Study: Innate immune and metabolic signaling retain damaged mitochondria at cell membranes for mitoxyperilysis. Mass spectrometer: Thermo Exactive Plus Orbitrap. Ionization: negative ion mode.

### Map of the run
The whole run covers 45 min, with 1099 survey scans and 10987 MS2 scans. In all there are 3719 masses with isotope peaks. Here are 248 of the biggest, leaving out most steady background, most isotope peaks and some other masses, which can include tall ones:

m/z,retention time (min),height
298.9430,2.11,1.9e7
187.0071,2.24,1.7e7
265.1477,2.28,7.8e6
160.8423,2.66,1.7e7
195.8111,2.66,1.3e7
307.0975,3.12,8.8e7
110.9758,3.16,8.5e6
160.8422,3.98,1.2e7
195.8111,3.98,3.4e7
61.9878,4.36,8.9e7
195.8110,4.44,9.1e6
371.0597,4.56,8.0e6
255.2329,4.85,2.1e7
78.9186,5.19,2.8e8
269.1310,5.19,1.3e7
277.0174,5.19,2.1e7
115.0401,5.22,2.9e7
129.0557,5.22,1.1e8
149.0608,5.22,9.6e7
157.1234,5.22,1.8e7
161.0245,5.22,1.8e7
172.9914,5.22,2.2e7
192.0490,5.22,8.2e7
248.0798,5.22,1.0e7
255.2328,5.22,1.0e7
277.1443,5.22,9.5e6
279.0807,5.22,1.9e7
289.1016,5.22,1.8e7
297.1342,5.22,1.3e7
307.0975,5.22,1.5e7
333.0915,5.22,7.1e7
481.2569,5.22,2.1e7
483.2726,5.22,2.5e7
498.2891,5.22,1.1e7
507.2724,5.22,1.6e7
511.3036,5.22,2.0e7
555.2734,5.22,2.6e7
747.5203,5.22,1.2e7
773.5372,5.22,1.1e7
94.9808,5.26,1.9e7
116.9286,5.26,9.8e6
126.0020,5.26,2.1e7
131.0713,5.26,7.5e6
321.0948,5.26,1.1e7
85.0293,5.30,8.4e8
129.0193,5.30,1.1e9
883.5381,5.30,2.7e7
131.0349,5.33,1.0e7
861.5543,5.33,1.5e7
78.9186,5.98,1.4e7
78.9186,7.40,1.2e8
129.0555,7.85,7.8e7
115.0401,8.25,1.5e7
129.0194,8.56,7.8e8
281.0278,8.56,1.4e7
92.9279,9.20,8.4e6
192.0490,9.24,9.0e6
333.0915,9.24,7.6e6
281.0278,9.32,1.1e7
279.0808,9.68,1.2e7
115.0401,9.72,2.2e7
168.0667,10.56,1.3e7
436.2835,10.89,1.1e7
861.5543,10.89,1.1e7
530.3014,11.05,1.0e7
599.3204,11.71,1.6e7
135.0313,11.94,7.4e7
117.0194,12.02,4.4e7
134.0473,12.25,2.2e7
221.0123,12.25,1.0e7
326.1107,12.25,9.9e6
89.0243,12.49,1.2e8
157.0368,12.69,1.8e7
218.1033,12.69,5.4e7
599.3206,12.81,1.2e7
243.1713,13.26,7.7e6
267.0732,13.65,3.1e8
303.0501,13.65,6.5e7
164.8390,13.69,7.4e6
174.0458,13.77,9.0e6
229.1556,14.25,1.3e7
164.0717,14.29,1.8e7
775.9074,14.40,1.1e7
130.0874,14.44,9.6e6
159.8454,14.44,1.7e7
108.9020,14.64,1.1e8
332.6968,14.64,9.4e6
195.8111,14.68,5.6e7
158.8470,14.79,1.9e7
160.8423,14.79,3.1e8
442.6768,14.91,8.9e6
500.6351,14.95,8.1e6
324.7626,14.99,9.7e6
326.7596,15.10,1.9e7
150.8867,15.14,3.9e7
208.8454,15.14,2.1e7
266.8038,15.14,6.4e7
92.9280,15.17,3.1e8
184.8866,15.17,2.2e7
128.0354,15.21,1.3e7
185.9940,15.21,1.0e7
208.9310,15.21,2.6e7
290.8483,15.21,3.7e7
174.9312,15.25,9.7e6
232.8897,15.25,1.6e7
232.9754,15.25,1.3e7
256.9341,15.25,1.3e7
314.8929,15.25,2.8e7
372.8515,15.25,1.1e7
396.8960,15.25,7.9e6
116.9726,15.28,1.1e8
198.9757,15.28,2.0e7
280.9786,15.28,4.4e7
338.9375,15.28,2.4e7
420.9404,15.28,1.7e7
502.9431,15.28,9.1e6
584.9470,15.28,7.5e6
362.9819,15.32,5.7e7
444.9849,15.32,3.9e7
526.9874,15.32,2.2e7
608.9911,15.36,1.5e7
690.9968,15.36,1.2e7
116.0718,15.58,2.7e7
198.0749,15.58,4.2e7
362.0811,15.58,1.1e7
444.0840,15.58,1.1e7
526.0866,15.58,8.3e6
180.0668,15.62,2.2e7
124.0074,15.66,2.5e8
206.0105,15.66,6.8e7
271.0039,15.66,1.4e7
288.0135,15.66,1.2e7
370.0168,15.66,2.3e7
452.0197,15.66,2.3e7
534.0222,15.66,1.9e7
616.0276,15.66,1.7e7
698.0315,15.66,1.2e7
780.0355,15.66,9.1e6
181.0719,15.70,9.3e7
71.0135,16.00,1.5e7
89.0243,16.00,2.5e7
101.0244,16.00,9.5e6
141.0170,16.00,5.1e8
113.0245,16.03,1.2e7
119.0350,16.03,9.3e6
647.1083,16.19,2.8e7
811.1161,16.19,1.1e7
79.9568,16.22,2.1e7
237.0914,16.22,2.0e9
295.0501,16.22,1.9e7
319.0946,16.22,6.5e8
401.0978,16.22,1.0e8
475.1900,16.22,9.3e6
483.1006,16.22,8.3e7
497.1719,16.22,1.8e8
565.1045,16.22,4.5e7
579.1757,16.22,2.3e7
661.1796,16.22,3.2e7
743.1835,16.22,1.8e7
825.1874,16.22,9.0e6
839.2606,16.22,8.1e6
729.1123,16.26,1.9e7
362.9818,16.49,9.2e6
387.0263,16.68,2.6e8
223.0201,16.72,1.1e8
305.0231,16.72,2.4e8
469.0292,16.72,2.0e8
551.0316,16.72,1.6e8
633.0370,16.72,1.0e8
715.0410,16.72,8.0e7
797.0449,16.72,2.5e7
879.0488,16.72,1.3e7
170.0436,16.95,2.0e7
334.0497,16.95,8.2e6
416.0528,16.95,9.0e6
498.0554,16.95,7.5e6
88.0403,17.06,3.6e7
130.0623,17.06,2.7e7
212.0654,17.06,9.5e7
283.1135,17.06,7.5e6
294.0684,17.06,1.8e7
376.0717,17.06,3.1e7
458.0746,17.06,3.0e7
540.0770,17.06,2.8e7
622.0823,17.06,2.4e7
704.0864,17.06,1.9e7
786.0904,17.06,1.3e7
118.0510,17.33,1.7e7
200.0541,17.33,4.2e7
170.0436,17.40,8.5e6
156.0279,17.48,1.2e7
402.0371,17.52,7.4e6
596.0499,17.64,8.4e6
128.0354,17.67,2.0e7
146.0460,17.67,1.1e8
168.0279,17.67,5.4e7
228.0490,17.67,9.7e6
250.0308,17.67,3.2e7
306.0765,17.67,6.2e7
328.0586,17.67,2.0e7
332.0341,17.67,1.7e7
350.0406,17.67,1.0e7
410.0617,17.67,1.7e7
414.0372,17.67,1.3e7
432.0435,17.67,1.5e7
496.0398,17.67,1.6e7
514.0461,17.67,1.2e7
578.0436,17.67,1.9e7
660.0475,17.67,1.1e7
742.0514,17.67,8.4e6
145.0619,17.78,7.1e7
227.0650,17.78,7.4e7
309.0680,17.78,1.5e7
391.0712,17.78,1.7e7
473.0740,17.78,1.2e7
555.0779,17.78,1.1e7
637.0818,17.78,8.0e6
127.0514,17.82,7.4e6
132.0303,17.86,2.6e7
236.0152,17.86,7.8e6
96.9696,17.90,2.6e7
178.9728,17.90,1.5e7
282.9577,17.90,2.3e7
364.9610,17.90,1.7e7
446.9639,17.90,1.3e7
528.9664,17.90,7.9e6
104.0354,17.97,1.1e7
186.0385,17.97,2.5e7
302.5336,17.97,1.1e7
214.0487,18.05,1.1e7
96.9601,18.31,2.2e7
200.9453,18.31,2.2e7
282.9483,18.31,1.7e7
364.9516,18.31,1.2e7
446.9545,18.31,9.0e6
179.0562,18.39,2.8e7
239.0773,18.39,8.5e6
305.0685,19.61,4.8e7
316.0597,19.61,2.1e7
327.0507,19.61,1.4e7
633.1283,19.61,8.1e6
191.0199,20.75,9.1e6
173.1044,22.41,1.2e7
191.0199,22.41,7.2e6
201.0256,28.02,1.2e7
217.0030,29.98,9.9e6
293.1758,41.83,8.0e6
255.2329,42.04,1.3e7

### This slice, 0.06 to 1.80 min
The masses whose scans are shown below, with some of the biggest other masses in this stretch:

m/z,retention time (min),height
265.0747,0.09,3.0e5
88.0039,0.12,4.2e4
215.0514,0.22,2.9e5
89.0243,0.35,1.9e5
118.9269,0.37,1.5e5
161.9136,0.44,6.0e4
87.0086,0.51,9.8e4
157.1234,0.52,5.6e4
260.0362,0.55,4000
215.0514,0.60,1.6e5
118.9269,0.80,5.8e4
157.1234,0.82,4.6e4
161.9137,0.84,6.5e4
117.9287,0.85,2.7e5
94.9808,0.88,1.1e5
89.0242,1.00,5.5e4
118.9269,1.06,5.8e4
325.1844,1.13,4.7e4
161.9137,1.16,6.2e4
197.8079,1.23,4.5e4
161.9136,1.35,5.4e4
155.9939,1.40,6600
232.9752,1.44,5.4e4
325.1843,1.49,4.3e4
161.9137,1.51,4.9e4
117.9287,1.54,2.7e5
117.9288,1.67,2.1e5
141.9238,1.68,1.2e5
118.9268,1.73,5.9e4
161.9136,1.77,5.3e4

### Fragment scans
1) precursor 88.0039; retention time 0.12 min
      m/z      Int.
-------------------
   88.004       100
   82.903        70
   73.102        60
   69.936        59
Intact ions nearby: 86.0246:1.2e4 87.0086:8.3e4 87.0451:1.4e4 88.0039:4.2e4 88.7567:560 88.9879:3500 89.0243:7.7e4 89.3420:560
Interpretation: Best ion formula, uncertain: C2H2NO3-. Some main peaks are unassigned, so the spectrum may be mixed.

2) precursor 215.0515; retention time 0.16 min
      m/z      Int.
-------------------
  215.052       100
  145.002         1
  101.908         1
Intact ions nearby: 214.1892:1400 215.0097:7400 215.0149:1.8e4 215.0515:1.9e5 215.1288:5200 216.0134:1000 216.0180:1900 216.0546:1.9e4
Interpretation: Reads as inorganic or metal-containing ion. This scan alone may not settle the call. (p = 0.78)

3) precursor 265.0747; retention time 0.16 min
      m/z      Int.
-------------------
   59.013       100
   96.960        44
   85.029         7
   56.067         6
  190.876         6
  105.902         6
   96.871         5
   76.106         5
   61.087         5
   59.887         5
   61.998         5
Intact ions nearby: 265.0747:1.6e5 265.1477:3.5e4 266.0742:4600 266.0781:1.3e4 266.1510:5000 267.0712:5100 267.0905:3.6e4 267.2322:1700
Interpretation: Ion C10H17O6S-, likely [M-H]- of C10H18O6S; structure open. This scan alone may not settle the call. (p = 0.77).
Peaks:
59.013 C2H3O2-
85.029 C4H5O2-
96.960 HO4S-

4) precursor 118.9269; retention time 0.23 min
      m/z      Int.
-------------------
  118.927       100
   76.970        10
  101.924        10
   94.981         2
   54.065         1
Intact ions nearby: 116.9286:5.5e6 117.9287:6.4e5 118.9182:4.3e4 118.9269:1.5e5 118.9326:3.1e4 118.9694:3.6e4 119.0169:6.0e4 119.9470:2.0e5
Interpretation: Reads as inorganic or metal-containing ion. (p = 0.80) The spectrum may be mixed.

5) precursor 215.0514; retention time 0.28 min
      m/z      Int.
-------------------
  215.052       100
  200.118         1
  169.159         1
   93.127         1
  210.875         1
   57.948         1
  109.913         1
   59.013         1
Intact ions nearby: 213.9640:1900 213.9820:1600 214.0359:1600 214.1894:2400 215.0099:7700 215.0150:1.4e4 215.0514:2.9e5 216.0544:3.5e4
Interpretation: Reads as inorganic or metal-containing ion. This scan alone may not settle the call. (p = 0.78)

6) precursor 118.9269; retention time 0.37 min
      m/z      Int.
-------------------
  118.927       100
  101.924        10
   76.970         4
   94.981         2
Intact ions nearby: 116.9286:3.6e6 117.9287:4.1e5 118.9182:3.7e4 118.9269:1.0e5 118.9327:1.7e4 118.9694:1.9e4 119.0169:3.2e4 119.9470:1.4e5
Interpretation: Reads as inorganic or metal-containing ion. (p = 0.80) The spectrum may be mixed.

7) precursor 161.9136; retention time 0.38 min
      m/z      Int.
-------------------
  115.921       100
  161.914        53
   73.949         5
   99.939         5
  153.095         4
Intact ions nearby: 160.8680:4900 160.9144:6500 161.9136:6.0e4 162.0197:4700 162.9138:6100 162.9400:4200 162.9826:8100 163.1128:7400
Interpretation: Reads as inorganic or metal-containing ion. (p = 0.65)

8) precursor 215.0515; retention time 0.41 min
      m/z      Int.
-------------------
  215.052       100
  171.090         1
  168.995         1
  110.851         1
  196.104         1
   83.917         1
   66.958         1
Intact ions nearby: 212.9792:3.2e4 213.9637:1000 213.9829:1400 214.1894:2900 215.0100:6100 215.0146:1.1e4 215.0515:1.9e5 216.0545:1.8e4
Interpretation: Reads as inorganic or metal-containing ion. This scan alone may not settle the call. (p = 0.78)

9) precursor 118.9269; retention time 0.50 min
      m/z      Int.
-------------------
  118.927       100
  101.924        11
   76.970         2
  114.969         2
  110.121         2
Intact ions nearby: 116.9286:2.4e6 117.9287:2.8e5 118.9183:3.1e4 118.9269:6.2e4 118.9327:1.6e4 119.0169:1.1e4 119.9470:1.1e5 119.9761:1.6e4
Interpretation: Reads as inorganic or metal-containing ion. (p = 0.65) The spectrum may be mixed.

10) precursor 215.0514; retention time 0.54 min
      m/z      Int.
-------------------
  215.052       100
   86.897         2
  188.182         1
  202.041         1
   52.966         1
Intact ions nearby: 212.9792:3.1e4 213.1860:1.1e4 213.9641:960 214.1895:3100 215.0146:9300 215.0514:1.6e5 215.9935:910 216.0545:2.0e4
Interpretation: Reads as inorganic or metal-containing ion. This scan alone may not settle the call. (p = 0.78)

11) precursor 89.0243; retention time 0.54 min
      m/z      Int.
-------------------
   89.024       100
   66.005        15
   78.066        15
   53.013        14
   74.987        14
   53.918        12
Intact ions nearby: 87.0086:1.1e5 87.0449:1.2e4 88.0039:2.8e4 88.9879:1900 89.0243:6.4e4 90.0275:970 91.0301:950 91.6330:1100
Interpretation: Best ion formula, uncertain: C3H5O3-.

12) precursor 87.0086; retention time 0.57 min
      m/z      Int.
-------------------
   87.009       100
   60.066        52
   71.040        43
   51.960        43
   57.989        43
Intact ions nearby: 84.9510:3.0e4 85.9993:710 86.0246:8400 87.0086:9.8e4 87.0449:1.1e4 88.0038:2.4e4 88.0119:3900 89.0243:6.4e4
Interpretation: Best ion formula, uncertain: C3H3O3-. Some main peaks are unassigned, so the spectrum may be mixed.

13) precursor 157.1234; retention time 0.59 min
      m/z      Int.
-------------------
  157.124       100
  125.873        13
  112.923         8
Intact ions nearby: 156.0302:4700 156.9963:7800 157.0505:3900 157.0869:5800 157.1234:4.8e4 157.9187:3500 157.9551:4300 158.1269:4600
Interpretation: Best ion formula, uncertain: C9H17O2-. This scan alone may not settle the call.

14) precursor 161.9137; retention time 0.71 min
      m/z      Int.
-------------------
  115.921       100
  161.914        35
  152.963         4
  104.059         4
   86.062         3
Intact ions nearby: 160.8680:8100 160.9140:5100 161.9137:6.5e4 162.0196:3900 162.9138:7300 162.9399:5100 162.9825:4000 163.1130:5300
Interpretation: Reads as inorganic or metal-containing ion. (p = 0.65)

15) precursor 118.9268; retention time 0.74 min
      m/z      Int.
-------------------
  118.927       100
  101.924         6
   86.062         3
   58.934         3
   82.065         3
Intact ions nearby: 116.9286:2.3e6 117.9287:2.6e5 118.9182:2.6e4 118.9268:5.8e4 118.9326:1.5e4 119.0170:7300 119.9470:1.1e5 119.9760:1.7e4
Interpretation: Reads as inorganic or metal-containing ion. This scan alone may not settle the call. (p = 0.78) The spectrum may be mixed.

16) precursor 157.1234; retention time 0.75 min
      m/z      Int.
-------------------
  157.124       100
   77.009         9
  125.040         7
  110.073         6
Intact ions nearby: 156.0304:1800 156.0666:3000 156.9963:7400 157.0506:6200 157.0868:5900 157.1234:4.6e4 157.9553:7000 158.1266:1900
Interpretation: Ion formula C9H17O2-; adduct and structure open.

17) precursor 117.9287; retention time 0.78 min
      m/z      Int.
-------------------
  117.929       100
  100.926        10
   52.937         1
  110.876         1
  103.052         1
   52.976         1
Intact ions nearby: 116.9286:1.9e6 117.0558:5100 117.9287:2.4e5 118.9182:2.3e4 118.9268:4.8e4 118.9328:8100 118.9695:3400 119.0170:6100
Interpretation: Reads as inorganic or metal-containing ion. (p = 0.65)

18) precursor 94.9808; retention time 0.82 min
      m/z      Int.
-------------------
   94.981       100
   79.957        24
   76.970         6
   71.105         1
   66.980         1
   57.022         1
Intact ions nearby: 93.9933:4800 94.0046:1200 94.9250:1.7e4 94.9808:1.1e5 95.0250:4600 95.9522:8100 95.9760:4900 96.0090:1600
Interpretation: Tentatively Methanesulfonic acid, CS(=O)(=O)O (CH4O3S, [M-H]-). (p = 0.51).
Peaks:
76.970 CHO2S- (loss of H2O)
94.981 precursor
Possible structures for CH4O3S [M-H]- (probability):
Methanesulfonic acid, CS(=O)(=O)O: 0.51
methanesulfinoperoxoic acid, CS(=O)OO: 0.06
C=S(=O)(O)O: 0.04
not listed: 0.39

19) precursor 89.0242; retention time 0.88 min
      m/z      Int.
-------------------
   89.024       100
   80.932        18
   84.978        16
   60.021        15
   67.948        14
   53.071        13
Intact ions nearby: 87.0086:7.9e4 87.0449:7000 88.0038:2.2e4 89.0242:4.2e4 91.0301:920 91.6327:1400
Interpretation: Best ion formula, uncertain: C3H5O3-.

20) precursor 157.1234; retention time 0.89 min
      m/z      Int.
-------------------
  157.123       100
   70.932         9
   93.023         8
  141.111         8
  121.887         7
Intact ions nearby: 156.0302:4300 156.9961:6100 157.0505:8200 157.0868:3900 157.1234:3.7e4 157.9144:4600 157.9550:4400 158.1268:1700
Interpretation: Ion formula C9H17O2-; adduct and structure open.

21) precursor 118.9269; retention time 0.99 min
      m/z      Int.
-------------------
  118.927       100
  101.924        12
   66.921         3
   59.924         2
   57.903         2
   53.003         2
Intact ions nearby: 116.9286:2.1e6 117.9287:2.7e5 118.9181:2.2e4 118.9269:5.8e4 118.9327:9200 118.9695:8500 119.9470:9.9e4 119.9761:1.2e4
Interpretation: Reads as inorganic or metal-containing ion. (p = 0.65)

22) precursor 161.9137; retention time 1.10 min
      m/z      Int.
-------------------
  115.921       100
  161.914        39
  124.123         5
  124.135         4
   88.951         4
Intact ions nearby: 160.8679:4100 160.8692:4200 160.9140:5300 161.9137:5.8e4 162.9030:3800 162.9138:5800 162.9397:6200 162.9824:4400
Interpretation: Reads as inorganic or metal-containing ion. (p = 0.65)

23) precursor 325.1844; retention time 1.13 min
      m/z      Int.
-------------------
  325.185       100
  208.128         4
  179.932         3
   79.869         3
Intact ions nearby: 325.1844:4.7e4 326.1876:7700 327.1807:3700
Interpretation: Best ion formula, uncertain: C18H29O3S-.

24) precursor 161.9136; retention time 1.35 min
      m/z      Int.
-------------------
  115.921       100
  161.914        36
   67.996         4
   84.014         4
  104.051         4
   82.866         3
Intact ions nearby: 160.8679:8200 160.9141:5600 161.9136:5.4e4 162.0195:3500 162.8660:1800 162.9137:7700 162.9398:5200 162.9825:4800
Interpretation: Reads as inorganic or metal-containing ion. (p = 0.65)

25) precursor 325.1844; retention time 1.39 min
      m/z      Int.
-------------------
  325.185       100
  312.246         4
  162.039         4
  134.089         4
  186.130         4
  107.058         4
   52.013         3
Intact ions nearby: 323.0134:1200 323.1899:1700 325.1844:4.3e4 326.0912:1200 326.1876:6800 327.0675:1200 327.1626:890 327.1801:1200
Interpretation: Best ion formula, uncertain: C18H29O3S-. This scan alone may not settle the call.

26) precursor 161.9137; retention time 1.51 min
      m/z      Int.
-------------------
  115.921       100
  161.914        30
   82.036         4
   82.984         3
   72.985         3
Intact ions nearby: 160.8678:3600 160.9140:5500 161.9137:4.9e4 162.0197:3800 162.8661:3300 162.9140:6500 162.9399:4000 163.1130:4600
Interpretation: Reads as inorganic or metal-containing ion. (p = 0.65)

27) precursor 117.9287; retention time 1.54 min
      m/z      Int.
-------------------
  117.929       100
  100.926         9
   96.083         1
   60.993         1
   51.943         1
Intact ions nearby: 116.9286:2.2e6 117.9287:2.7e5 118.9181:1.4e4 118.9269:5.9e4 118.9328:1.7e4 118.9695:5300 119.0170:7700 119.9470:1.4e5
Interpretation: Reads as inorganic or metal-containing ion. (p = 0.65)

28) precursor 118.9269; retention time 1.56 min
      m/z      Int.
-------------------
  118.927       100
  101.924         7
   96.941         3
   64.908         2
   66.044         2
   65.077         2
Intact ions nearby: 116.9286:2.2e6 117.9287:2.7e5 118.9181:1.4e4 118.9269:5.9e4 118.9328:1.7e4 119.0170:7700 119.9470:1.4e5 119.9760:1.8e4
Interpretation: Reads as inorganic or metal-containing ion. (p = 0.65)

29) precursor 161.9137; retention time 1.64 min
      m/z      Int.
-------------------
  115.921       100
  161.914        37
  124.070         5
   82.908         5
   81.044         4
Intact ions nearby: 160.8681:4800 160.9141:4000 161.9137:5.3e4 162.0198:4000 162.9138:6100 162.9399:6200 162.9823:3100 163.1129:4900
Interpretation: Reads as inorganic or metal-containing ion. (p = 0.65)

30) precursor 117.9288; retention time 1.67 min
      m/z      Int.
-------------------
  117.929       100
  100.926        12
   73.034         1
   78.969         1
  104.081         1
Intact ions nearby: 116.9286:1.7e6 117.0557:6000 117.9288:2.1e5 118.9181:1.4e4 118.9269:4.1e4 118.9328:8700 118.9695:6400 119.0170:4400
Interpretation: Reads as inorganic or metal-containing ion. (p = 0.65)

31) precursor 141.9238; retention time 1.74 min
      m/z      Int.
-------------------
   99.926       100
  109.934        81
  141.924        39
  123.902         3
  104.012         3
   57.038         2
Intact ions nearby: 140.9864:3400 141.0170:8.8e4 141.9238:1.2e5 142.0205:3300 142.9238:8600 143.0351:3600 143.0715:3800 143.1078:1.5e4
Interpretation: Reads as inorganic or metal-containing ion. (p = 0.65)

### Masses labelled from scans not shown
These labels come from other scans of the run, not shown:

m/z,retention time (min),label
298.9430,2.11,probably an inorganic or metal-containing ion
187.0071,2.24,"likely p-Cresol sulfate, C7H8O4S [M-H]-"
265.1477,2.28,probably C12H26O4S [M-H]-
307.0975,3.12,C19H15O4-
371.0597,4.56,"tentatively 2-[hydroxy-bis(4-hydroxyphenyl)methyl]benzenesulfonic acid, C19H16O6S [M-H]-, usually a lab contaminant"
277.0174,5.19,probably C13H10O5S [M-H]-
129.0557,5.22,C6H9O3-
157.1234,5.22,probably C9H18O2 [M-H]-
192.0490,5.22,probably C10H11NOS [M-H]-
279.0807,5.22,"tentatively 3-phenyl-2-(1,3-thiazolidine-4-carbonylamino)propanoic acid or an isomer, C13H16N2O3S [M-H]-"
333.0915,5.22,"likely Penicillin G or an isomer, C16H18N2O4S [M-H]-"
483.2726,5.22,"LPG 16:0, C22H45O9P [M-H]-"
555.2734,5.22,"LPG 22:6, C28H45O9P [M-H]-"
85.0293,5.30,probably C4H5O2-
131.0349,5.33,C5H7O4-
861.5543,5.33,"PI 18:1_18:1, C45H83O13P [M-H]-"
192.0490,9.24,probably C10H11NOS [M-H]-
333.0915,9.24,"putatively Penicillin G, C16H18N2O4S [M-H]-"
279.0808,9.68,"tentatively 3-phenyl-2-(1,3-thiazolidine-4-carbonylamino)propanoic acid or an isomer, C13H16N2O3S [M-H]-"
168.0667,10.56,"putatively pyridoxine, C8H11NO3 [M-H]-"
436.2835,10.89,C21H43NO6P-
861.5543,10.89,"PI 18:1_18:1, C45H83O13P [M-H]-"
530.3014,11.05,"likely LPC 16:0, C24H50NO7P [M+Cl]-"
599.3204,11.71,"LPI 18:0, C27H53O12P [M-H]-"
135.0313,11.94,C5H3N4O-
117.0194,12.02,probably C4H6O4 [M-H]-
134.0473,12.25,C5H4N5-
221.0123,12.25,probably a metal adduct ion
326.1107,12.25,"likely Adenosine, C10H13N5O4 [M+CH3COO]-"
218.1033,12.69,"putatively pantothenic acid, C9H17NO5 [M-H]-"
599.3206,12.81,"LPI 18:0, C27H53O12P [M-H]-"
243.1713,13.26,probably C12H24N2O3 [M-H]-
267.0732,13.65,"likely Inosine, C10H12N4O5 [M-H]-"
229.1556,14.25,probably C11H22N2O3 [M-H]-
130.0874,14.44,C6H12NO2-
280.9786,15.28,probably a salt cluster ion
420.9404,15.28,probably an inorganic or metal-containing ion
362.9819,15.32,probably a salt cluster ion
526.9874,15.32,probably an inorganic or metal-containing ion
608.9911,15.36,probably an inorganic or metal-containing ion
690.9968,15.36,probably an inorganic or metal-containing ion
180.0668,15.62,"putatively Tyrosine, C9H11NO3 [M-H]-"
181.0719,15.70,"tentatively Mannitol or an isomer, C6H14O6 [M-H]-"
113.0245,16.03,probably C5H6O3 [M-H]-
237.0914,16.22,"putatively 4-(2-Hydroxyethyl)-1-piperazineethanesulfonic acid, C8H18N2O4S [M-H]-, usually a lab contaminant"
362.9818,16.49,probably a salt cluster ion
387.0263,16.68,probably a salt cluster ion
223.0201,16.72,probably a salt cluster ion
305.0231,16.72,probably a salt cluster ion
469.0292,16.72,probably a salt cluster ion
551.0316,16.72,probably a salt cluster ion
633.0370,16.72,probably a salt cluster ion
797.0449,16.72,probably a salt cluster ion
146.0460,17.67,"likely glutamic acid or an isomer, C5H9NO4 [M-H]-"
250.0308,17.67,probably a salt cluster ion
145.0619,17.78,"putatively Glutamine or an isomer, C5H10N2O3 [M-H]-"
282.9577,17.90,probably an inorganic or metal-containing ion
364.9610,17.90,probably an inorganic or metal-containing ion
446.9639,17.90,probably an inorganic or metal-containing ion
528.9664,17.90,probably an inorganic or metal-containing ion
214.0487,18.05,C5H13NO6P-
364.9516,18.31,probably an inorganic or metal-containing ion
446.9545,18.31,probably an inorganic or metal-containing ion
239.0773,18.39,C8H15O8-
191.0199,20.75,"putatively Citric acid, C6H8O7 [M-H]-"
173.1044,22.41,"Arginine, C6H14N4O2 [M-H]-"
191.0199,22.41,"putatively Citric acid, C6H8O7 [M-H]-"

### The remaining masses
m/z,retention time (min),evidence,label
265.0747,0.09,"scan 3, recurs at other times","probably C10H18O6S [M-H]- (perhaps background, or a peak's tail)"
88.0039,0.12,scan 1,tentatively C2H2NO3- (the spectrum may be mixed)
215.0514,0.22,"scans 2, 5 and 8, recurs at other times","probably an inorganic or metal-containing ion (perhaps background, or a peak's tail)"
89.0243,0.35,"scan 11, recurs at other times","tentatively C3H5O3- (perhaps background, or a peak's tail)"
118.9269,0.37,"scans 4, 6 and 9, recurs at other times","probably an inorganic or metal-containing ion (perhaps background, or a peak's tail)"
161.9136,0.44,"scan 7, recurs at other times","probably an inorganic or metal-containing ion (perhaps background, or a peak's tail)"
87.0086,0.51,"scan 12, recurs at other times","tentatively C3H3O3- (the spectrum may be mixed) (perhaps background, or a peak's tail)"
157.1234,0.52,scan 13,tentatively C9H17O2-
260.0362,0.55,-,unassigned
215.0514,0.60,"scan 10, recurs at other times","probably an inorganic or metal-containing ion (perhaps background, or a peak's tail)"
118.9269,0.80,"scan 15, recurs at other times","probably an inorganic or metal-containing ion (perhaps background, or a peak's tail)"
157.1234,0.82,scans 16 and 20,probably C9H17O2-
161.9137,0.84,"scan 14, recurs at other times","probably an inorganic or metal-containing ion (perhaps background, or a peak's tail)"
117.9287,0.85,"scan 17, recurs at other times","probably an inorganic or metal-containing ion (perhaps background, or a peak's tail)"
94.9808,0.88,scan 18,"tentatively Methanesulfonic acid, CH4O3S [M-H]-, usually a lab contaminant"
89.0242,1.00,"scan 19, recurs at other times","tentatively C3H5O3- (perhaps background, or a peak's tail)"
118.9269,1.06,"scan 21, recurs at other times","probably an inorganic or metal-containing ion (perhaps background, or a peak's tail)"
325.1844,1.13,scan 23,tentatively C18H29O3S-
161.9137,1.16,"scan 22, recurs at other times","probably an inorganic or metal-containing ion (perhaps background, or a peak's tail)"
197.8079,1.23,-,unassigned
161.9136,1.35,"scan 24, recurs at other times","probably an inorganic or metal-containing ion (perhaps background, or a peak's tail)"
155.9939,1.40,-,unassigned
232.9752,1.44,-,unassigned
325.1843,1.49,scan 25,tentatively C18H29O3S-
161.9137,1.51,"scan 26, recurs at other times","probably an inorganic or metal-containing ion (perhaps background, or a peak's tail)"
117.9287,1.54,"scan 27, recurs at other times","probably an inorganic or metal-containing ion (perhaps background, or a peak's tail)"
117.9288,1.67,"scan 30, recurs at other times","probably an inorganic or metal-containing ion (perhaps background, or a peak's tail)"
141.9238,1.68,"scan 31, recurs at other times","probably an inorganic or metal-containing ion (perhaps background, or a peak's tail)"
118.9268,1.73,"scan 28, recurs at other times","probably an inorganic or metal-containing ion (perhaps background, or a peak's tail)"
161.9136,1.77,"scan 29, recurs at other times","probably an inorganic or metal-containing ion (perhaps background, or a peak's tail)"
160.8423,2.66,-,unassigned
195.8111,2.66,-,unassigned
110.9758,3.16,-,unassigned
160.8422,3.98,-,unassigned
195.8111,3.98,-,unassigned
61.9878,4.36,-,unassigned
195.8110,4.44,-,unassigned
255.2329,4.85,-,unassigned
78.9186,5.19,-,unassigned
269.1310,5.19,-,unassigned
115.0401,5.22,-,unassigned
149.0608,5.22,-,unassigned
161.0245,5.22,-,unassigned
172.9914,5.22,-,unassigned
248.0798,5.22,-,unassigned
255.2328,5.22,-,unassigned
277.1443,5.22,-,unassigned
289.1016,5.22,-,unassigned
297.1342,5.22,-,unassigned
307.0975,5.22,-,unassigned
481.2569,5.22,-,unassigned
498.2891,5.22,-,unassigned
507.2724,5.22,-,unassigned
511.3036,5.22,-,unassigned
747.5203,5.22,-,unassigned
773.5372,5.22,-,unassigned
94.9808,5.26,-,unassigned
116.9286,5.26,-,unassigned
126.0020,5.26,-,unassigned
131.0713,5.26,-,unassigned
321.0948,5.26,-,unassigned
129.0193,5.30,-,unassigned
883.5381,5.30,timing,probably [M+Na-2H]- of the molecule that gives 861.5543 (PI 18:1_18:1)
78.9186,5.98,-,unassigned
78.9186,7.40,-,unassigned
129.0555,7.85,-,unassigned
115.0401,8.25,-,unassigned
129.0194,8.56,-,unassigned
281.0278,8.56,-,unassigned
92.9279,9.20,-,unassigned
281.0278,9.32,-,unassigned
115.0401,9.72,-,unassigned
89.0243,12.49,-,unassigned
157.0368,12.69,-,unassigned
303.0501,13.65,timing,probably [M+Cl]- of the molecule that gives 267.0732 (likely Inosine)
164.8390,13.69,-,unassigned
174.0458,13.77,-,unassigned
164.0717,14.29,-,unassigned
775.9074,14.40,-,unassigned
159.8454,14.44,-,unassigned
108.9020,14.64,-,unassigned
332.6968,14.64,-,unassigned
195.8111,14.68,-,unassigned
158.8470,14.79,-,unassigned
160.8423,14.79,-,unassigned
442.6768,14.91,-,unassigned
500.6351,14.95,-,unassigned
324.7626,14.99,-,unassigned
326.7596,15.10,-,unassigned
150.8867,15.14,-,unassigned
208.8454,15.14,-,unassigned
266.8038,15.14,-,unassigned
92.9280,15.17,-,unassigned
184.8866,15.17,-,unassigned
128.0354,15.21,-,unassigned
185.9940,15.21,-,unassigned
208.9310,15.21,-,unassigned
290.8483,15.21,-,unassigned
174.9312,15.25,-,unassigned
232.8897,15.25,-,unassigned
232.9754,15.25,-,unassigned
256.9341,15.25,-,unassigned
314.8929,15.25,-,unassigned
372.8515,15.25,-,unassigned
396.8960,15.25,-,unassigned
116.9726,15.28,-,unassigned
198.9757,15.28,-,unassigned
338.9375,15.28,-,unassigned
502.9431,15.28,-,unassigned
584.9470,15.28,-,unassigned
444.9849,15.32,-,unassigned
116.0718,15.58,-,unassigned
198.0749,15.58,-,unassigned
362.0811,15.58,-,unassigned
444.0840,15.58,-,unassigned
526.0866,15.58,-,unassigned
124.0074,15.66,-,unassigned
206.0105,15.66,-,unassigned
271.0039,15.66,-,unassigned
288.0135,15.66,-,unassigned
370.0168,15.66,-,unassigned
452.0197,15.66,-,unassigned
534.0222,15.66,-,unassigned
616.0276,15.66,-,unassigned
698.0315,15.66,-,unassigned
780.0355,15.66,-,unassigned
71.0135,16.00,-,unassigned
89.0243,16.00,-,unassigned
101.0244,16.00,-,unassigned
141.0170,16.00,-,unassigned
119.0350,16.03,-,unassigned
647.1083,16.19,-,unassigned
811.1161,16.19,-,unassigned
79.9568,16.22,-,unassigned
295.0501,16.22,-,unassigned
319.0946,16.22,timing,"probably [M-H+CH3COONa]- of the molecule that gives 237.0914 (C8H18N2O4S), usually a lab contaminant"
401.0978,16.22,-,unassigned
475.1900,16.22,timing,"probably [2M-H]- of the molecule that gives 237.0914 (C8H18N2O4S), usually a lab contaminant"
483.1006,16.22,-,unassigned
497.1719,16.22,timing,"probably [2M+Na-2H]- of the molecule that gives 237.0914 (C8H18N2O4S), usually a lab contaminant"
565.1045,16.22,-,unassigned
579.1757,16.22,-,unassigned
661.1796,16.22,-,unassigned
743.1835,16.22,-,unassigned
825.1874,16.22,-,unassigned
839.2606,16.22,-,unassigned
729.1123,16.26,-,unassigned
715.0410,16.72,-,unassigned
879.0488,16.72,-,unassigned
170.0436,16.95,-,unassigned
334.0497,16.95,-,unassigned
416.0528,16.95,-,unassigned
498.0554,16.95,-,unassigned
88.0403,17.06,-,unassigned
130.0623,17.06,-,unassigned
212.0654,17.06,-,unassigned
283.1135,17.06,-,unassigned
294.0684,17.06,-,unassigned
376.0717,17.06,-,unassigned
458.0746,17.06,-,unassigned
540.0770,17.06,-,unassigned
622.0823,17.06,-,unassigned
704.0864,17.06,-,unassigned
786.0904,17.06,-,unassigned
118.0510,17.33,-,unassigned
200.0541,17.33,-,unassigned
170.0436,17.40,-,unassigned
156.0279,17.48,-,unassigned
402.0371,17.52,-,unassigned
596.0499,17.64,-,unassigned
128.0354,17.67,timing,probably [M-H-H2O]- of the molecule that gives 146.0460 (likely glutamic acid or an isomer)
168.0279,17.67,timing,probably [M+Na-2H]- of the molecule that gives 146.0460 (likely glutamic acid or an isomer)
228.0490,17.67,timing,probably [M-H+CH3COONa]- of the molecule that gives 146.0460 (likely glutamic acid or an isomer)
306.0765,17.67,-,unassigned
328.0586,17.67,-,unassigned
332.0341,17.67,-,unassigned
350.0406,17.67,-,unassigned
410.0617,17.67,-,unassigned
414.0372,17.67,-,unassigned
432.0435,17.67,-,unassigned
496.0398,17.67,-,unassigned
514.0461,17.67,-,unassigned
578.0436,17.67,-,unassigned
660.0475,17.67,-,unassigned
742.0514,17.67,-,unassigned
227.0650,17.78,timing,probably [M-H+CH3COONa]- of the molecule that gives 145.0619 (putatively Glutamine or an isomer)
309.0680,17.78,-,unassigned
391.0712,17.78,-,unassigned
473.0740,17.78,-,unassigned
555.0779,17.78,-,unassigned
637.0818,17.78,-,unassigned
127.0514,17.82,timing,probably [M-H-H2O]- of the molecule that gives 145.0619 (putatively Glutamine or an isomer)
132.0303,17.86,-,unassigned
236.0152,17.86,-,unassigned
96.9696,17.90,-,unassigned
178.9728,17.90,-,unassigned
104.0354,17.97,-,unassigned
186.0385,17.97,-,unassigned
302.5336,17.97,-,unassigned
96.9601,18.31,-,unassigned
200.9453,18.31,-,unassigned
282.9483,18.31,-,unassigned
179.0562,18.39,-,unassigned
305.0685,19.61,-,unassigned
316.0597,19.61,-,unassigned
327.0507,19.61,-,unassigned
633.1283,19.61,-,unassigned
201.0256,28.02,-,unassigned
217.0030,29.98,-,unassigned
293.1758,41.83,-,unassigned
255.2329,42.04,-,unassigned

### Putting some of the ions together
- At 5.33 min, 2 masses probably come from one molecule, PI 18:1_18:1 (C45H83O13P): 861.5543 [M-H]- and 883.5381 [M+Na-2H]-.
- At 13.65 min, 2 masses probably come from one molecule, likely Inosine (C10H12N4O5): 267.0732 [M-H]- and 303.0501 [M+Cl]-.
- At 16.22 min, 4 masses probably come from one molecule, putatively 4-(2-Hydroxyethyl)-1-piperazineethanesulfonic acid (C8H18N2O4S), usually a lab contaminant: 237.0914 [M-H]-, 319.0946 [M-H+CH3COONa]-, 475.1900 [2M-H]- and 497.1719 [2M+Na-2H]-.
- At 17.67 min, 4 masses probably come from one molecule, likely glutamic acid or an isomer (C5H9NO4): 146.0460 [M-H]-, 168.0279 [M+Na-2H]-, 228.0490 [M-H+CH3COONa]- and 128.0354 [M-H-H2O]-.
- At 17.78 min, 3 masses probably come from one molecule, putatively Glutamine or an isomer (C5H10N2O3): 145.0619 [M-H]-, 227.0650 [M-H+CH3COONa]- and 127.0514 [M-H-H2O]-.